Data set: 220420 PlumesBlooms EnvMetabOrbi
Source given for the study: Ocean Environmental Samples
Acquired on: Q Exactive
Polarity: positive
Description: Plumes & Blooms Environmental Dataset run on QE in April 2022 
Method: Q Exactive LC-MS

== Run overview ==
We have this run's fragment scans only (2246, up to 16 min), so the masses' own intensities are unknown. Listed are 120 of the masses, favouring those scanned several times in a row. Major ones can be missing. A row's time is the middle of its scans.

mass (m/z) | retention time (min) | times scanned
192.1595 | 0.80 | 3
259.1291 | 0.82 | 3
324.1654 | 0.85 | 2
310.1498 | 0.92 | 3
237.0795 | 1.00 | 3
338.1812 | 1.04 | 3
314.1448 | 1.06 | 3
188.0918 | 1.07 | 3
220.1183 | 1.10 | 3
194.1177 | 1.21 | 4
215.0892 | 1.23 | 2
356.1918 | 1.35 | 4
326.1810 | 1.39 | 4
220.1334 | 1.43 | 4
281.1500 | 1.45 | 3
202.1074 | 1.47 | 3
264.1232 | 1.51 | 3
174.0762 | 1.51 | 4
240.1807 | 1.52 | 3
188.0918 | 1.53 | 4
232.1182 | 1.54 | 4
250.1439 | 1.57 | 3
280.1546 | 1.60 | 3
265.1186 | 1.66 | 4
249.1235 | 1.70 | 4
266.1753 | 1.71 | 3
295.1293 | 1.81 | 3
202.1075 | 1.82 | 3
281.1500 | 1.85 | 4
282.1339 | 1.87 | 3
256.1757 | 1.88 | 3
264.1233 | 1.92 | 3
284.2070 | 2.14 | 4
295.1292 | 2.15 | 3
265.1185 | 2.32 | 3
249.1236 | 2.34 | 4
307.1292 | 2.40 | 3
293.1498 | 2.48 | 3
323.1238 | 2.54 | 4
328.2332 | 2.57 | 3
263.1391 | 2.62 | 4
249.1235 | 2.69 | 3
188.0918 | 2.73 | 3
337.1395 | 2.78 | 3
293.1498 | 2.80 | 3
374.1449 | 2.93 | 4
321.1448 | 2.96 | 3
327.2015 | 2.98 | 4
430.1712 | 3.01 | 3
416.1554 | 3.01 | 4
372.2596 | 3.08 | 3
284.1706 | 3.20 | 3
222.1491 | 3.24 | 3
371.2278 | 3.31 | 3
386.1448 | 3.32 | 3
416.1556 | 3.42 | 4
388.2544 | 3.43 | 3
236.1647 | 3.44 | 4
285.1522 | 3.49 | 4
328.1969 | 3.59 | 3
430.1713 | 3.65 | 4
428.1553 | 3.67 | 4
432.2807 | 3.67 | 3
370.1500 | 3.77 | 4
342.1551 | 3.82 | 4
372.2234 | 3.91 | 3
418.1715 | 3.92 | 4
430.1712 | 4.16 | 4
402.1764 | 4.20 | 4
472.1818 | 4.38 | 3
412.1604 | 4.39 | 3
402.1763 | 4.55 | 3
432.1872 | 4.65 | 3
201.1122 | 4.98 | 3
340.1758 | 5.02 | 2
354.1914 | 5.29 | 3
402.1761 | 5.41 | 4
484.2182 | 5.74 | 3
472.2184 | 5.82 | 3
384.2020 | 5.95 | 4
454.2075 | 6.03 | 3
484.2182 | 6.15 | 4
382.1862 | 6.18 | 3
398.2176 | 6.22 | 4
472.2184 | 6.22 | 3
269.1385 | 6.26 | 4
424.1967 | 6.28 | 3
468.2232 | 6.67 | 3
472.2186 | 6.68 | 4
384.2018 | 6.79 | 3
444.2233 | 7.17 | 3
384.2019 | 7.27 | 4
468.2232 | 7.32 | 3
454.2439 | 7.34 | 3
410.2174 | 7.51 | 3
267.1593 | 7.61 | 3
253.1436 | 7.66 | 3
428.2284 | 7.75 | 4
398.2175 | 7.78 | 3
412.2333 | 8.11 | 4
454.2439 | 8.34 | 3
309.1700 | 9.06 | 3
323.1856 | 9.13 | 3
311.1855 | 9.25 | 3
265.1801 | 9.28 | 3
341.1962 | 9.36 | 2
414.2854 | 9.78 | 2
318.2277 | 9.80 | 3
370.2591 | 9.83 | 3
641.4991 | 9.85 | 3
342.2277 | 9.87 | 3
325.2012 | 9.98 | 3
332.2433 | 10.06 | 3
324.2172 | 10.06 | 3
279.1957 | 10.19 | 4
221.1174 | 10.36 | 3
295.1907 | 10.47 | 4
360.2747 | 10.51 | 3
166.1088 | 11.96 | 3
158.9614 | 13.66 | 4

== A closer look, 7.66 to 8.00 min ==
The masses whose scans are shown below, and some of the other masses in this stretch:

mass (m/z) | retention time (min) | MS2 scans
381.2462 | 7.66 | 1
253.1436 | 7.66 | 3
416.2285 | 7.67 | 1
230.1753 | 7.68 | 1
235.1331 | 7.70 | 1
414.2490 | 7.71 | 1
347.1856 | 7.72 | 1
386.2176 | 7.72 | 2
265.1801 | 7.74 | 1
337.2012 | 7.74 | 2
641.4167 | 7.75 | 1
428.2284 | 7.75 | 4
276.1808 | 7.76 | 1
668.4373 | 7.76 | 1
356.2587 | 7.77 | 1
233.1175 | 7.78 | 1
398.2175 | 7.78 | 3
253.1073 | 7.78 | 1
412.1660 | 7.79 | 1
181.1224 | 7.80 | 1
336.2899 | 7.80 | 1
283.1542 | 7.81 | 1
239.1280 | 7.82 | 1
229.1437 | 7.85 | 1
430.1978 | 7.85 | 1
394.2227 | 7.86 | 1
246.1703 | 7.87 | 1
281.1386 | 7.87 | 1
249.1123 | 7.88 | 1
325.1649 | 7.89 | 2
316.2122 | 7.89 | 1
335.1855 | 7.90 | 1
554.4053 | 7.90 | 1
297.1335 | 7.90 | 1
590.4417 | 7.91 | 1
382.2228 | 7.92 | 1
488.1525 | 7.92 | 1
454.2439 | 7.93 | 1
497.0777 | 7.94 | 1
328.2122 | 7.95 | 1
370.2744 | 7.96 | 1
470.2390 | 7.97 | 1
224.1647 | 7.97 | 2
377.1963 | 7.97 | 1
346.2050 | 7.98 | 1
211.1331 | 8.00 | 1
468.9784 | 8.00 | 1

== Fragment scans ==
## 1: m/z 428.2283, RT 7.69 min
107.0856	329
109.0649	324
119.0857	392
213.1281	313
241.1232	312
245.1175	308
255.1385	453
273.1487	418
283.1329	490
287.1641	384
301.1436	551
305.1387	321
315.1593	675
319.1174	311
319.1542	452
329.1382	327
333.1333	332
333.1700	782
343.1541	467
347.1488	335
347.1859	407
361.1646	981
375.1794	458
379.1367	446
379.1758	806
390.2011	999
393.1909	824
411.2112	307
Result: Likely formula C21H30O8 ([M+NH4]+, ion C21H34NO8+).
Assigned peaks: 393.1909 C21H29O7+ (loss of H2O + NH3); 379.1758 C20H27O7+; 361.1646 C20H25O6+; 347.1859 C20H27O5+; 347.1488 C19H23O6+; 343.1541 C20H23O5+; 333.1700 C19H25O5+; 333.1333 C18H21O6+; 329.1382 C19H21O5+; 319.1542 C18H23O5+; 315.1593 C19H23O4+; 301.1436 C18H21O4+; 287.1641 C18H23O3+; 283.1329 C18H19O3+; 213.1281 C15H17O+; 119.0857 C9H11+; 109.0649 C7H9O+; 107.0856 C8H11+

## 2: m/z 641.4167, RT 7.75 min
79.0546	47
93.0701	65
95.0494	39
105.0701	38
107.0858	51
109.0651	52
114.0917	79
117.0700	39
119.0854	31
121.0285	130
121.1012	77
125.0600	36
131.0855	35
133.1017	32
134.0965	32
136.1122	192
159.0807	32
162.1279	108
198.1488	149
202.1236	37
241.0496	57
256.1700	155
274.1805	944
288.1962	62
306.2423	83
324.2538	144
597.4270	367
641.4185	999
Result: Ion formula probably C37H57N2O7+.
Assigned peaks: 641.4185 precursor; 597.4270 C36H57N2O5+ (loss of CO2); 324.2538 C19H34NO3+; 306.2423 C19H32NO2+; 288.1962 C18H26NO2+; 274.1805 C17H24NO2+; 256.1700 C17H22NO+; 241.0496 C14H9O4+; 198.1488 C11H20NO2+; 162.1279 C11H16N+; 136.1122 C9H14N+; 121.1012 C9H13+; 121.0285 C7H5O2+; 117.0700 C9H9+; 114.0917 C6H12NO+; 109.0651 C7H9O+; 107.0858 C8H11+; 95.0494 C6H7O+; 93.0701 C7H9+; 79.0546 C6H7+

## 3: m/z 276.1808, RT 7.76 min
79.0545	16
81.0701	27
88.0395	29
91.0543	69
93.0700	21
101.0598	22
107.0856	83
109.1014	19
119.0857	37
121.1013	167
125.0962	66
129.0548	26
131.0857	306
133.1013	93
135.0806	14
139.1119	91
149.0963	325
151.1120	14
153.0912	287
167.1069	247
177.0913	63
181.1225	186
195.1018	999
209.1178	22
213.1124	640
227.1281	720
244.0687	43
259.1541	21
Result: Likely formula C13H22O5 ([M+NH4]+, ion C13H26NO5+).
Assigned peaks: 227.1281 C12H19O4+; 213.1124 C11H17O4+; 195.1018 C11H15O3+; 181.1225 C11H17O2+; 177.0913 C11H13O2+; 167.1069 C10H15O2+; 149.0963 C10H13O+; 139.1119 C9H15O+; 133.1013 C10H13+; 131.0857 C10H11+; 125.0962 C8H13O+; 121.1013 C9H13+; 107.0856 C8H11+; 91.0543 C7H7+
Candidates for C13H22O5 [M+NH4]+, with the chance of each: dimethyl 4-oxoundecanedioate, COC(=O)CCCCCCC(=O)CCC(=O)OC (0.43); dimethyl 6-oxoundecanedioate, COC(=O)CCCCC(=O)CCCCC(=O)OC (0.09); dimethyl 5-oxoundecanedioate, COC(=O)CCCCCC(=O)CCCC(=O)OC (0.06); dimethyl 2-(4-oxobutyl)heptanedioate, COC(=O)CCCCC(CCCC=O)C(=O)OC (0.06); something else (0.36)

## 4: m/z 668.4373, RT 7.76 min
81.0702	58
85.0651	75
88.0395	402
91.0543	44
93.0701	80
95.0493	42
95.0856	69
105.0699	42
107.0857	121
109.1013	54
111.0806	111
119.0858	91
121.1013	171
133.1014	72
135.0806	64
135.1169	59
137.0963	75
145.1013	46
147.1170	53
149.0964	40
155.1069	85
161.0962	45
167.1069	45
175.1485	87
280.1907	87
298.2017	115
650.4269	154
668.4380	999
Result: Composition C36H62NO10+; not identified further.
Assigned peaks: 668.4380 precursor; 650.4269 C36H60NO9+ (loss of H2O); 298.2017 C16H28NO4+; 280.1907 C16H26NO3+; 175.1485 C13H19+; 167.1069 C10H15O2+; 161.0962 C11H13O+; 155.1069 C9H15O2+; 149.0964 C10H13O+; 147.1170 C11H15+; 145.1013 C11H13+; 137.0963 C9H13O+; 135.1169 C10H15+; 135.0806 C9H11O+; 133.1014 C10H13+; 121.1013 C9H13+; 119.0858 C9H11+; 111.0806 C7H11O+; 109.1013 C8H13+; 107.0857 C8H11+; 105.0699 C8H9+; 95.0856 C7H11+; 95.0493 C6H7O+; 93.0701 C7H9+; 91.0543 C7H7+; 88.0395 C3H6NO2+; 85.0651 C5H9O+; 81.0702 C6H9+

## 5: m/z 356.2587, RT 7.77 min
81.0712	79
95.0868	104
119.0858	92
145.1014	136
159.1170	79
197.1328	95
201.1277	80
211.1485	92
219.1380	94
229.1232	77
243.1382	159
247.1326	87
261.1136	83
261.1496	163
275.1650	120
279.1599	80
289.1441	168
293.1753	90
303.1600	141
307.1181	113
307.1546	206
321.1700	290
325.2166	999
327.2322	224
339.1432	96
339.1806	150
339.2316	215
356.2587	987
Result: Ion formula probably C23H34NO2+.
Assigned peaks: 356.2587 precursor; 339.2316 C23H31O2+ (loss of NH3); 327.2322 C22H31O2+ (loss of CH3N); 325.2166 C22H29O2+ (loss of CH5N); 243.1382 C16H19O2+; 229.1232 C15H17O2+; 219.1380 C14H19O2+; 211.1485 C16H19+; 201.1277 C14H17O+; 197.1328 C15H17+; 159.1170 C12H15+; 145.1014 C11H13+; 119.0858 C9H11+

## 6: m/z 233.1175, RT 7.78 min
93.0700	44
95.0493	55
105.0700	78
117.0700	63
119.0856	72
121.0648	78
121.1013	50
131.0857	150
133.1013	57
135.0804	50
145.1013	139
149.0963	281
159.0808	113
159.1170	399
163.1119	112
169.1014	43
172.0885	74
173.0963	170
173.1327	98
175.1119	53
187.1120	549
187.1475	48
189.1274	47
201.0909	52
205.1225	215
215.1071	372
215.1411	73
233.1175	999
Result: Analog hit: Psilostachyin B | C=C1C(=O)OC2C1CCC(C)=C1CCC(=O)OC12C | [M+H-H2O]+ | delta -12.0000 | -C. 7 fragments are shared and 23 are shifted. That gives C14H17O3+. The formula is firmer than the structure.
Assigned peaks: 233.1175 precursor; 215.1071 C14H15O2+ (loss of H2O); 205.1225 C13H17O2+ (loss of CO); 201.0909 C13H13O2+ (loss of CH4O); 189.1274 C13H17O+ (loss of CO2); 187.1120 C13H15O+ (loss of CH2O2); 175.1119 C12H15O+ (loss of C2H2O2); 173.0963 C12H13O+ (loss of C2H4O2); 172.0885 C12H12O+•; 169.1014 C13H13+ (loss of CH2O2 + H2O); 163.1119 C11H15O+ (loss of C3H2O2); 159.1170 C12H15+ (loss of C2H2O3); 159.0808 C11H11O+ (loss of C3H6O2); 149.0963 C10H13O+ (loss of C4H4O2); 145.1013 C11H13+ (loss of C3H4O3); 135.0804 C9H11O+ (loss of C5H6O2); 133.1013 C10H13+; 131.0857 C10H11+; 121.1013 C9H13+; 121.0648 C8H9O+; 119.0856 C9H11+; 117.0700 C9H9+; 105.0700 C8H9+; 93.0700 C7H9+

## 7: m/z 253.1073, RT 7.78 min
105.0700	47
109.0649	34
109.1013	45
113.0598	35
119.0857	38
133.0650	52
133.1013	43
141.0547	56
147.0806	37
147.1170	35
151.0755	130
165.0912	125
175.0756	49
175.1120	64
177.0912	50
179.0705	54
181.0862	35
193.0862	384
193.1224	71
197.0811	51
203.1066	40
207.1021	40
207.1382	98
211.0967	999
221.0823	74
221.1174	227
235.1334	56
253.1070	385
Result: Composition C13H17O5+; not identified further.
Assigned peaks: 253.1070 precursor; 211.0967 C11H15O4+ (loss of C2H2O); 207.1021 C12H15O3+ (loss of CH2O2); 197.0811 C10H13O4+ (loss of C3H4O); 193.0862 C11H13O3+ (loss of C2H4O2); 179.0705 C10H11O3+ (loss of C3H6O2); 177.0912 C11H13O2+ (loss of C2H4O3); 175.1120 C12H15O+ (loss of CH2O4); 175.0756 C11H11O2+ (loss of C2H6O3); 165.0912 C10H13O2+ (loss of C3H4O3); 151.0755 C9H11O2+; 141.0547 C7H9O3+; 133.1013 C10H13+; 133.0650 C9H9O+; 109.1013 C8H13+; 105.0700 C8H9+

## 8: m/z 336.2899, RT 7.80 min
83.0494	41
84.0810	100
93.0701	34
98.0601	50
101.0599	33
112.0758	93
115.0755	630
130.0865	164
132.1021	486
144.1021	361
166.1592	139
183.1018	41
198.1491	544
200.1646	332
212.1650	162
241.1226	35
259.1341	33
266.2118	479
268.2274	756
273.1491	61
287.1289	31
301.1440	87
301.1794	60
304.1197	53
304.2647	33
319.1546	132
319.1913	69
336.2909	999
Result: Likely formula C21H37NO2 ([M+H]+, ion C21H38NO2+).
Assigned peaks: 336.2909 precursor; 304.2647 C20H34NO+ (loss of CH4O); 268.2274 C16H30NO2+ (loss of C5H8); 266.2118 C16H28NO2+ (loss of C5H10); 212.1650 C12H22NO2+; 200.1646 C11H22NO2+; 198.1491 C11H20NO2+; 166.1592 C11H20N+; 144.1021 C7H14NO2+; 132.1021 C6H14NO2+; 130.0865 C6H12NO2+; 115.0755 C6H11O2+; 112.0758 C6H10NO+; 101.0599 C5H9O2+; 98.0601 C5H8NO+; 93.0701 C7H9+; 84.0810 C5H10N+; 83.0494 C5H7O+

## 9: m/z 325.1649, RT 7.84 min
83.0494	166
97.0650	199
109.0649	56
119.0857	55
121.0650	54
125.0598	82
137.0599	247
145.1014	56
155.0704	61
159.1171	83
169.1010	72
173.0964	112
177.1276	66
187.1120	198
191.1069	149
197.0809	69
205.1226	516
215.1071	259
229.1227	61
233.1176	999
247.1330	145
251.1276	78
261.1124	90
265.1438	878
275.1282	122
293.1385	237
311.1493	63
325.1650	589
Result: Likely formula C17H24O6 ([M+H]+, ion C17H25O6+).
Assigned peaks: 325.1650 precursor; 311.1493 C16H23O6+ (loss of CH2); 293.1385 C16H21O5+ (loss of CH4O); 275.1282 C16H19O4+; 265.1438 C15H21O4+ (loss of C2H4O2); 261.1124 C15H17O4+; 251.1276 C14H19O4+ (loss of C3H6O2); 247.1330 C15H19O3+ (loss of C2H6O3); 233.1176 C14H17O3+ (loss of C3H8O3); 229.1227 C15H17O2+; 215.1071 C14H15O2+; 205.1226 C13H17O2+; 197.0809 C10H13O4+; 191.1069 C12H15O2+; 187.1120 C13H15O+; 177.1276 C12H17O+; 173.0964 C12H13O+; 169.1010 C13H13+; 159.1171 C12H15+; 155.0704 C8H11O3+; 145.1014 C11H13+; 137.0599 C8H9O2+; 125.0598 C7H9O2+; 121.0650 C8H9O+; 119.0857 C9H11+; 109.0649 C7H9O+; 97.0650 C6H9O+; 83.0494 C5H7O+

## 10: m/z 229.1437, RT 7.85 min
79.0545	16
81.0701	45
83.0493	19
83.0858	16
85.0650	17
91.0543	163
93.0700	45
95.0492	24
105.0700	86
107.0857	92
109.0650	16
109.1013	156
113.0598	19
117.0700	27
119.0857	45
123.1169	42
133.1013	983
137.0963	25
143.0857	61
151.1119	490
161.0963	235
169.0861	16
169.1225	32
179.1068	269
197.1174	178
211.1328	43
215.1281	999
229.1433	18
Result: Composition C12H21O4+; not identified further.
Assigned peaks: 229.1433 precursor; 215.1281 C11H19O4+ (loss of CH2); 211.1328 C12H19O3+ (loss of H2O); 197.1174 C11H17O3+ (loss of CH4O); 179.1068 C11H15O2+; 161.0963 C11H13O+; 151.1119 C10H15O+ (loss of C2H6O3); 143.0857 C11H11+; 133.1013 C10H13+; 123.1169 C9H15+; 119.0857 C9H11+; 109.1013 C8H13+; 107.0857 C8H11+; 105.0700 C8H9+; 93.0700 C7H9+; 91.0543 C7H7+; 81.0701 C6H9+

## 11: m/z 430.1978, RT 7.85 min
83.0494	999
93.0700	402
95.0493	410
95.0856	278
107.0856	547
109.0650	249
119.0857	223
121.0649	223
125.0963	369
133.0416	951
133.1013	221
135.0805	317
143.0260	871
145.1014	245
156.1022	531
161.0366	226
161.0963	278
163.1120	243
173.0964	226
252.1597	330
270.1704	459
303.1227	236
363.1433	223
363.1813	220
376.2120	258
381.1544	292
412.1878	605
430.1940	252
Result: Precursor loses H2O to 412.1878. Small ions: 163.1120 C11H15O+, 156.1022 C8H14NO2+, 145.1014 C11H13+, 135.0805 C9H11O+, 133.1013 C10H13+, 125.0963 C8H13O+, 121.0649 C8H9O+, 119.0857 C9H11+, 109.0650 C7H9O+, 107.0856 C8H11+, 95.0856 C7H11+, 95.0493 C6H7O+, 93.0700 C7H9+, 83.0494 C5H7O+.

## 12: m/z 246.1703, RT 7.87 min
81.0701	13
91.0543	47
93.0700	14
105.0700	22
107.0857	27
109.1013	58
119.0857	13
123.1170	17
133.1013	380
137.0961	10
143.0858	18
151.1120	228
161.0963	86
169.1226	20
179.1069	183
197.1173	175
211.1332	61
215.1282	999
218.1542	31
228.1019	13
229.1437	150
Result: Composition C12H24NO4+; not identified further.
Assigned peaks: 229.1437 C12H21O4+ (loss of NH3); 215.1282 C11H19O4+ (loss of CH5N); 211.1332 C12H19O3+ (loss of H2O + NH3); 197.1173 C11H17O3+; 179.1069 C11H15O2+; 161.0963 C11H13O+; 151.1120 C10H15O+; 133.1013 C10H13+; 109.1013 C8H13+; 91.0543 C7H7+

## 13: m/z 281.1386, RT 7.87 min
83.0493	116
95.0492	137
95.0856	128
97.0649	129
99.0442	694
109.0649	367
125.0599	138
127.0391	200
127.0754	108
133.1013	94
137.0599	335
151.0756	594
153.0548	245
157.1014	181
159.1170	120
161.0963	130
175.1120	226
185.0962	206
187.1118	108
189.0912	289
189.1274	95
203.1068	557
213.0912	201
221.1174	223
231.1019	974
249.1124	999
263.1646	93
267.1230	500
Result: Likely formula C15H20O5 ([M+H]+, ion C15H21O5+).
Assigned peaks: 267.1230 C14H19O5+ (loss of CH2); 249.1124 C14H17O4+ (loss of CH4O); 231.1019 C14H15O3+; 221.1174 C13H17O3+ (loss of C2H4O2); 213.0912 C14H13O2+; 203.1068 C13H15O2+ (loss of C2H6O3); 189.1274 C13H17O+ (loss of C2H4O4); 189.0912 C12H13O2+ (loss of C3H8O3); 187.1118 C13H15O+ (loss of C2H6O4); 185.0962 C13H13O+; 175.1120 C12H15O+; 161.0963 C11H13O+; 159.1170 C12H15+; 157.1014 C12H13+; 153.0548 C8H9O3+; 151.0756 C9H11O2+; 137.0599 C8H9O2+; 133.1013 C10H13+; 127.0754 C7H11O2+; 127.0391 C6H7O3+; 125.0599 C7H9O2+; 109.0649 C7H9O+; 99.0442 C5H7O2+; 97.0649 C6H9O+; 95.0856 C7H11+; 95.0492 C6H7O+; 83.0493 C5H7O+

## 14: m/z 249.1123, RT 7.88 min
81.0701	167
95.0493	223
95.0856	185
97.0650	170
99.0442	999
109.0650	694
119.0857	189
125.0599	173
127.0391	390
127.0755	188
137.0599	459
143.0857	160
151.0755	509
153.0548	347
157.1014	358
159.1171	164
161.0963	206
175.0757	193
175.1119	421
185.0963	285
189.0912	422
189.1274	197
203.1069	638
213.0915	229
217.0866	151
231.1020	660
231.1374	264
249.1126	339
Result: Composition C14H17O4+; not identified further.
Assigned peaks: 249.1126 precursor; 231.1020 C14H15O3+ (loss of H2O); 217.0866 C13H13O3+ (loss of CH4O); 213.0915 C14H13O2+ (loss of 2 H2O); 203.1069 C13H15O2+ (loss of CH2O2); 189.0912 C12H13O2+ (loss of C2H4O2); 185.0963 C13H13O+ (loss of CH2O2 + H2O); 175.1119 C12H15O+ (loss of C2H2O3); 175.0757 C11H11O2+ (loss of C3H6O2); 161.0963 C11H13O+ (loss of C3H4O3); 159.1171 C12H15+ (loss of C2H2O4); 157.1014 C12H13+ (loss of C2H4O4); 153.0548 C8H9O3+ (loss of C6H8O); 151.0755 C9H11O2+ (loss of C5H6O2); 143.0857 C11H11+; 137.0599 C8H9O2+; 127.0755 C7H11O2+; 127.0391 C6H7O3+; 125.0599 C7H9O2+; 119.0857 C9H11+; 109.0650 C7H9O+; 99.0442 C5H7O2+; 97.0650 C6H9O+; 95.0856 C7H11+; 95.0493 C6H7O+; 81.0701 C6H9+

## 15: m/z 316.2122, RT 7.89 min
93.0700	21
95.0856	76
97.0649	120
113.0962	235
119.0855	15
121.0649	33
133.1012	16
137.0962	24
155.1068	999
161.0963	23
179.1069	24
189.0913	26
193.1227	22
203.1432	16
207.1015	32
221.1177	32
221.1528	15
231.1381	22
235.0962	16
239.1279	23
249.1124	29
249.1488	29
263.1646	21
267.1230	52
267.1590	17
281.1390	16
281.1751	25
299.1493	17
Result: Likely formula C16H26O5 ([M+NH4]+, ion C16H30NO5+).
Assigned peaks: 155.1068 C9H15O2+; 113.0962 C7H13O+; 97.0649 C6H9O+; 95.0856 C7H11+

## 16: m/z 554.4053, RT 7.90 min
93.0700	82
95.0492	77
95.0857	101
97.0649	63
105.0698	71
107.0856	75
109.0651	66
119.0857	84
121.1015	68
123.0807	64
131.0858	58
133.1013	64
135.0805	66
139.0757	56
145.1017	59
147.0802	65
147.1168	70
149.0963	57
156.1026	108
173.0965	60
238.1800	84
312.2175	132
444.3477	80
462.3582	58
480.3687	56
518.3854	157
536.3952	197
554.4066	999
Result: Ion formula probably C31H56NO7+.
Assigned peaks: 554.4066 precursor; 536.3952 C31H54NO6+ (loss of H2O); 518.3854 C31H52NO5+ (loss of 2 H2O); 480.3687 C28H50NO5+ (loss of C3H6O2); 462.3582 C28H48NO4+ (loss of C3H8O3); 444.3477 C28H46NO3+; 312.2175 C17H30NO4+; 238.1800 C14H24NO2+; 173.0965 C12H13O+; 156.1026 C8H14NO2+; 149.0963 C10H13O+; 147.1168 C11H15+; 147.0802 C10H11O+; 145.1017 C11H13+; 139.0757 C8H11O2+; 135.0805 C9H11O+; 133.1013 C10H13+; 131.0858 C10H11+; 123.0807 C8H11O+; 121.1015 C9H13+; 119.0857 C9H11+; 109.0651 C7H9O+; 107.0856 C8H11+; 105.0698 C8H9+; 97.0649 C6H9O+; 95.0857 C7H11+; 95.0492 C6H7O+; 93.0700 C7H9+

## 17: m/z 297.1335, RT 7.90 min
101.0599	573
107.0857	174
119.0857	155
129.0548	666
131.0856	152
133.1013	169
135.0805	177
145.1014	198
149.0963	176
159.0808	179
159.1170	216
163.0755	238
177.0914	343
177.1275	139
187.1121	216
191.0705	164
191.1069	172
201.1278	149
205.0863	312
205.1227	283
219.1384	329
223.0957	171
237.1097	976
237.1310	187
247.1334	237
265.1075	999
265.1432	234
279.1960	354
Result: Likely formula C15H20O6 ([M+H]+, ion C15H21O6+).
Assigned peaks: 265.1075 C14H17O5+ (loss of CH4O); 219.1384 C14H19O2+ (loss of CH2O4); 205.1227 C13H17O2+ (loss of C2H4O4); 205.0863 C12H13O3+ (loss of C3H8O3); 201.1278 C14H17O+ (loss of CH4O5); 191.1069 C12H15O2+; 191.0705 C11H11O3+; 187.1121 C13H15O+; 177.1275 C12H17O+; 177.0914 C11H13O2+; 163.0755 C10H11O2+; 159.1170 C12H15+; 159.0808 C11H11O+; 149.0963 C10H13O+; 145.1014 C11H13+; 135.0805 C9H11O+; 133.1013 C10H13+; 131.0856 C10H11+; 129.0548 C6H9O3+; 119.0857 C9H11+; 107.0857 C8H11+; 101.0599 C5H9O2+

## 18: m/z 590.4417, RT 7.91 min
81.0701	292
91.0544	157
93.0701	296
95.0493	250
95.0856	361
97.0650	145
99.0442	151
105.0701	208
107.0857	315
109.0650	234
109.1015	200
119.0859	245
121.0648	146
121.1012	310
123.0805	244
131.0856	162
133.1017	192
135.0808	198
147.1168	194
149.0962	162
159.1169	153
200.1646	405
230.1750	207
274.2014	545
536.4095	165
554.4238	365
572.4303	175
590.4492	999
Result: Precursor loses H2O to 572.4303, 3 H2O to 536.4095. Small ions: 159.1169 C12H15+, 149.0962 C10H13O+, 147.1168 C11H15+, 135.0808 C9H11O+, 133.1017 C10H13+, 131.0856 C10H11+, 123.0805 C8H11O+, 121.1012 C9H13+, 121.0648 C8H9O+, 119.0859 C9H11+, 109.1015 C8H13+, 109.0650 C7H9O+, 107.0857 C8H11+, 105.0701 C8H9+, 99.0442 C5H7O2+, 97.0650 C6H9O+, 95.0856 C7H11+, 95.0493 C6H7O+, 93.0701 C7H9+, 91.0544 C7H7+, 81.0701 C6H9+. Often a marker: 91.0544 (benzyl or tropylium); isomers are possible.

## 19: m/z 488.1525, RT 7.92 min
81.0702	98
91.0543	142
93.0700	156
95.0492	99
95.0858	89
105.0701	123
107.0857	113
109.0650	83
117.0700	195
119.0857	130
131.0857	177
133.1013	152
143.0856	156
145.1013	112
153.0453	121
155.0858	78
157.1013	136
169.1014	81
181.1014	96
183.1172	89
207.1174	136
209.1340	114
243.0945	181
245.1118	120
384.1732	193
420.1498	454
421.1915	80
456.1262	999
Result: Precursor loses CH4O to 456.1262. Small ions: 169.1014 C13H13+, 157.1013 C12H13+, 155.0858 C12H11+, 145.1013 C11H13+, 143.0856 C11H11+, 133.1013 C10H13+, 131.0857 C10H11+, 119.0857 C9H11+, 117.0700 C9H9+, 109.0650 C7H9O+, 107.0857 C8H11+, 105.0701 C8H9+, 95.0858 C7H11+, 95.0492 C6H7O+, 93.0700 C7H9+, 91.0543 C7H7+, 81.0702 C6H9+.

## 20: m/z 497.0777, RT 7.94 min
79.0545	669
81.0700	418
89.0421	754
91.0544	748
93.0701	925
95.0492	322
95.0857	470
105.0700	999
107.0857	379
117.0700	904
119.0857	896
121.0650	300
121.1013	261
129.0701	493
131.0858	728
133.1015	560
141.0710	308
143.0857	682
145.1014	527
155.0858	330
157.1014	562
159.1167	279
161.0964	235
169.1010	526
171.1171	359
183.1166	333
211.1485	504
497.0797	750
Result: Formula only (level 4): ion C17H21O17+; adduct uncertain.
Assigned peaks: 497.0797 precursor; 161.0964 C11H13O+; 157.1014 C12H13+; 155.0858 C12H11+; 145.1014 C11H13+; 143.0857 C11H11+; 141.0710 C11H9+; 133.1015 C10H13+; 131.0858 C10H11+; 129.0701 C10H9+; 121.1013 C9H13+; 121.0650 C8H9O+; 119.0857 C9H11+; 117.0700 C9H9+; 107.0857 C8H11+; 105.0700 C8H9+; 95.0857 C7H11+; 95.0492 C6H7O+; 93.0701 C7H9+; 91.0544 C7H7+; 81.0700 C6H9+; 79.0545 C6H7+

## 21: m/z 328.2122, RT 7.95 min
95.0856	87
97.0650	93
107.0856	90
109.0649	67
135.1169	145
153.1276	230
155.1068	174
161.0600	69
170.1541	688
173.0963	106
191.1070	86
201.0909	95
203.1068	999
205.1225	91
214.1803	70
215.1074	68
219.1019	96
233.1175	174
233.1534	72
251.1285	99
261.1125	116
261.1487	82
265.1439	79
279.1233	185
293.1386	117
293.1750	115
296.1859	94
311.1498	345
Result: Composition C17H30NO5+; not identified further. Some main peaks are unassigned, so the spectrum may be mixed.

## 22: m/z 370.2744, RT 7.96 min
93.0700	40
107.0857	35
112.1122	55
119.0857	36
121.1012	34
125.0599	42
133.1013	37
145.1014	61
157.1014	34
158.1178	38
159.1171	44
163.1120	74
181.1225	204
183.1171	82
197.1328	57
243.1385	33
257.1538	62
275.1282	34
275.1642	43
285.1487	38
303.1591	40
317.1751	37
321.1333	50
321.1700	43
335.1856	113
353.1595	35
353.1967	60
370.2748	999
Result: Small ions: 163.1120 C11H15O+, 159.1171 C12H15+, 158.1178 C8H16NO2+, 157.1014 C12H13+, 145.1014 C11H13+, 133.1013 C10H13+, 125.0599 C7H9O2+, 121.1012 C9H13+, 119.0857 C9H11+, 112.1122 C7H14N+, 107.0857 C8H11+, 93.0700 C7H9+.

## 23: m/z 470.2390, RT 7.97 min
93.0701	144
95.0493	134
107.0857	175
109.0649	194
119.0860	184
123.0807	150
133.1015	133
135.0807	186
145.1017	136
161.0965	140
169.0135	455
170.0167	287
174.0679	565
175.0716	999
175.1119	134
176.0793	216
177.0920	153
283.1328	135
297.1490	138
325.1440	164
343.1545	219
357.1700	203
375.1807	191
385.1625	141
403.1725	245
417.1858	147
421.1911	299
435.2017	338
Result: Likely formula C23H32O9 ([M+NH4]+, ion C23H36NO9+).
Assigned peaks: 435.2017 C23H31O8+ (loss of H2O + NH3); 375.1807 C21H27O6+; 357.1700 C21H25O5+; 343.1545 C20H23O5+; 325.1440 C20H21O4+; 177.0920 C11H13O2+; 175.1119 C12H15O+; 174.0679 C11H10O2+•; 169.0135 C7H5O5+; 161.0965 C11H13O+; 145.1017 C11H13+; 135.0807 C9H11O+; 133.1015 C10H13+; 123.0807 C8H11O+; 119.0860 C9H11+; 109.0649 C7H9O+; 107.0857 C8H11+; 95.0493 C6H7O+; 93.0701 C7H9+

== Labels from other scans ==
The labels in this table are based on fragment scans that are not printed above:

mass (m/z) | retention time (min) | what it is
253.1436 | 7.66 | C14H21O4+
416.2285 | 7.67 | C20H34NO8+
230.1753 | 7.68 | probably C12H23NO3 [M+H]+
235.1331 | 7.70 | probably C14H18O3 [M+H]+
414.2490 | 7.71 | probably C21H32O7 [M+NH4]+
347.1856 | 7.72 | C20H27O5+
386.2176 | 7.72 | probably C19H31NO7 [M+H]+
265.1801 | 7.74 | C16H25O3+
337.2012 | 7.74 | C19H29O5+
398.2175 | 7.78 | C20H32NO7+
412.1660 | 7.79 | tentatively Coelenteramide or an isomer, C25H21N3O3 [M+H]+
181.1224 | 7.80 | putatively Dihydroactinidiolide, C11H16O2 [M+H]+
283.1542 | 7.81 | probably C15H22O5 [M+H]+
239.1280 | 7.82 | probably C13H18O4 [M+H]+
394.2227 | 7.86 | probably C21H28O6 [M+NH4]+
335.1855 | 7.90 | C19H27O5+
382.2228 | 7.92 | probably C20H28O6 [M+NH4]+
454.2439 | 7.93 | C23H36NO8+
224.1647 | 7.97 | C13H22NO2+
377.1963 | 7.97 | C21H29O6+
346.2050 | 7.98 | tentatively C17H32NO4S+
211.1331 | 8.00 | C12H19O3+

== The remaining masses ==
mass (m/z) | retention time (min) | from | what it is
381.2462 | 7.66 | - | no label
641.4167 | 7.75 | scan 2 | tentatively C37H57N2O7+
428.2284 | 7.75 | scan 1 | probably C21H30O8 [M+NH4]+
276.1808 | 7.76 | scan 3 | probably C13H22O5 [M+NH4]+
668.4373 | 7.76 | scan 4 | C36H62NO10+
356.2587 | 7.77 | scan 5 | tentatively C23H34NO2+
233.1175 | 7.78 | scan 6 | C14H17O3+
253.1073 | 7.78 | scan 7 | C13H17O5+
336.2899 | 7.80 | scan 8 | probably C21H37NO2 [M+H]+
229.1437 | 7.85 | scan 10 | C12H21O4+
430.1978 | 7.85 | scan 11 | no label
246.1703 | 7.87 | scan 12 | C12H24NO4+
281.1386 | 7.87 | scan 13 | probably C15H20O5 [M+H]+
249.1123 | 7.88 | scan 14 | C14H17O4+
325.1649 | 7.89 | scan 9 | probably C17H24O6 [M+H]+
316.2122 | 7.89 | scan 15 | probably C16H26O5 [M+NH4]+
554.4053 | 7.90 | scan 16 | tentatively C31H56NO7+
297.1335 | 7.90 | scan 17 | probably C15H20O6 [M+H]+
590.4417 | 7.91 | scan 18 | no label
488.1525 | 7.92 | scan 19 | no label
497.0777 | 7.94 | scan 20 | C17H21O17+
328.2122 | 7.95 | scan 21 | probably C17H30NO5+ (the spectrum may be mixed)
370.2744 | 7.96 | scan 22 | no label
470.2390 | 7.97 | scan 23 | probably C23H32O9 [M+NH4]+
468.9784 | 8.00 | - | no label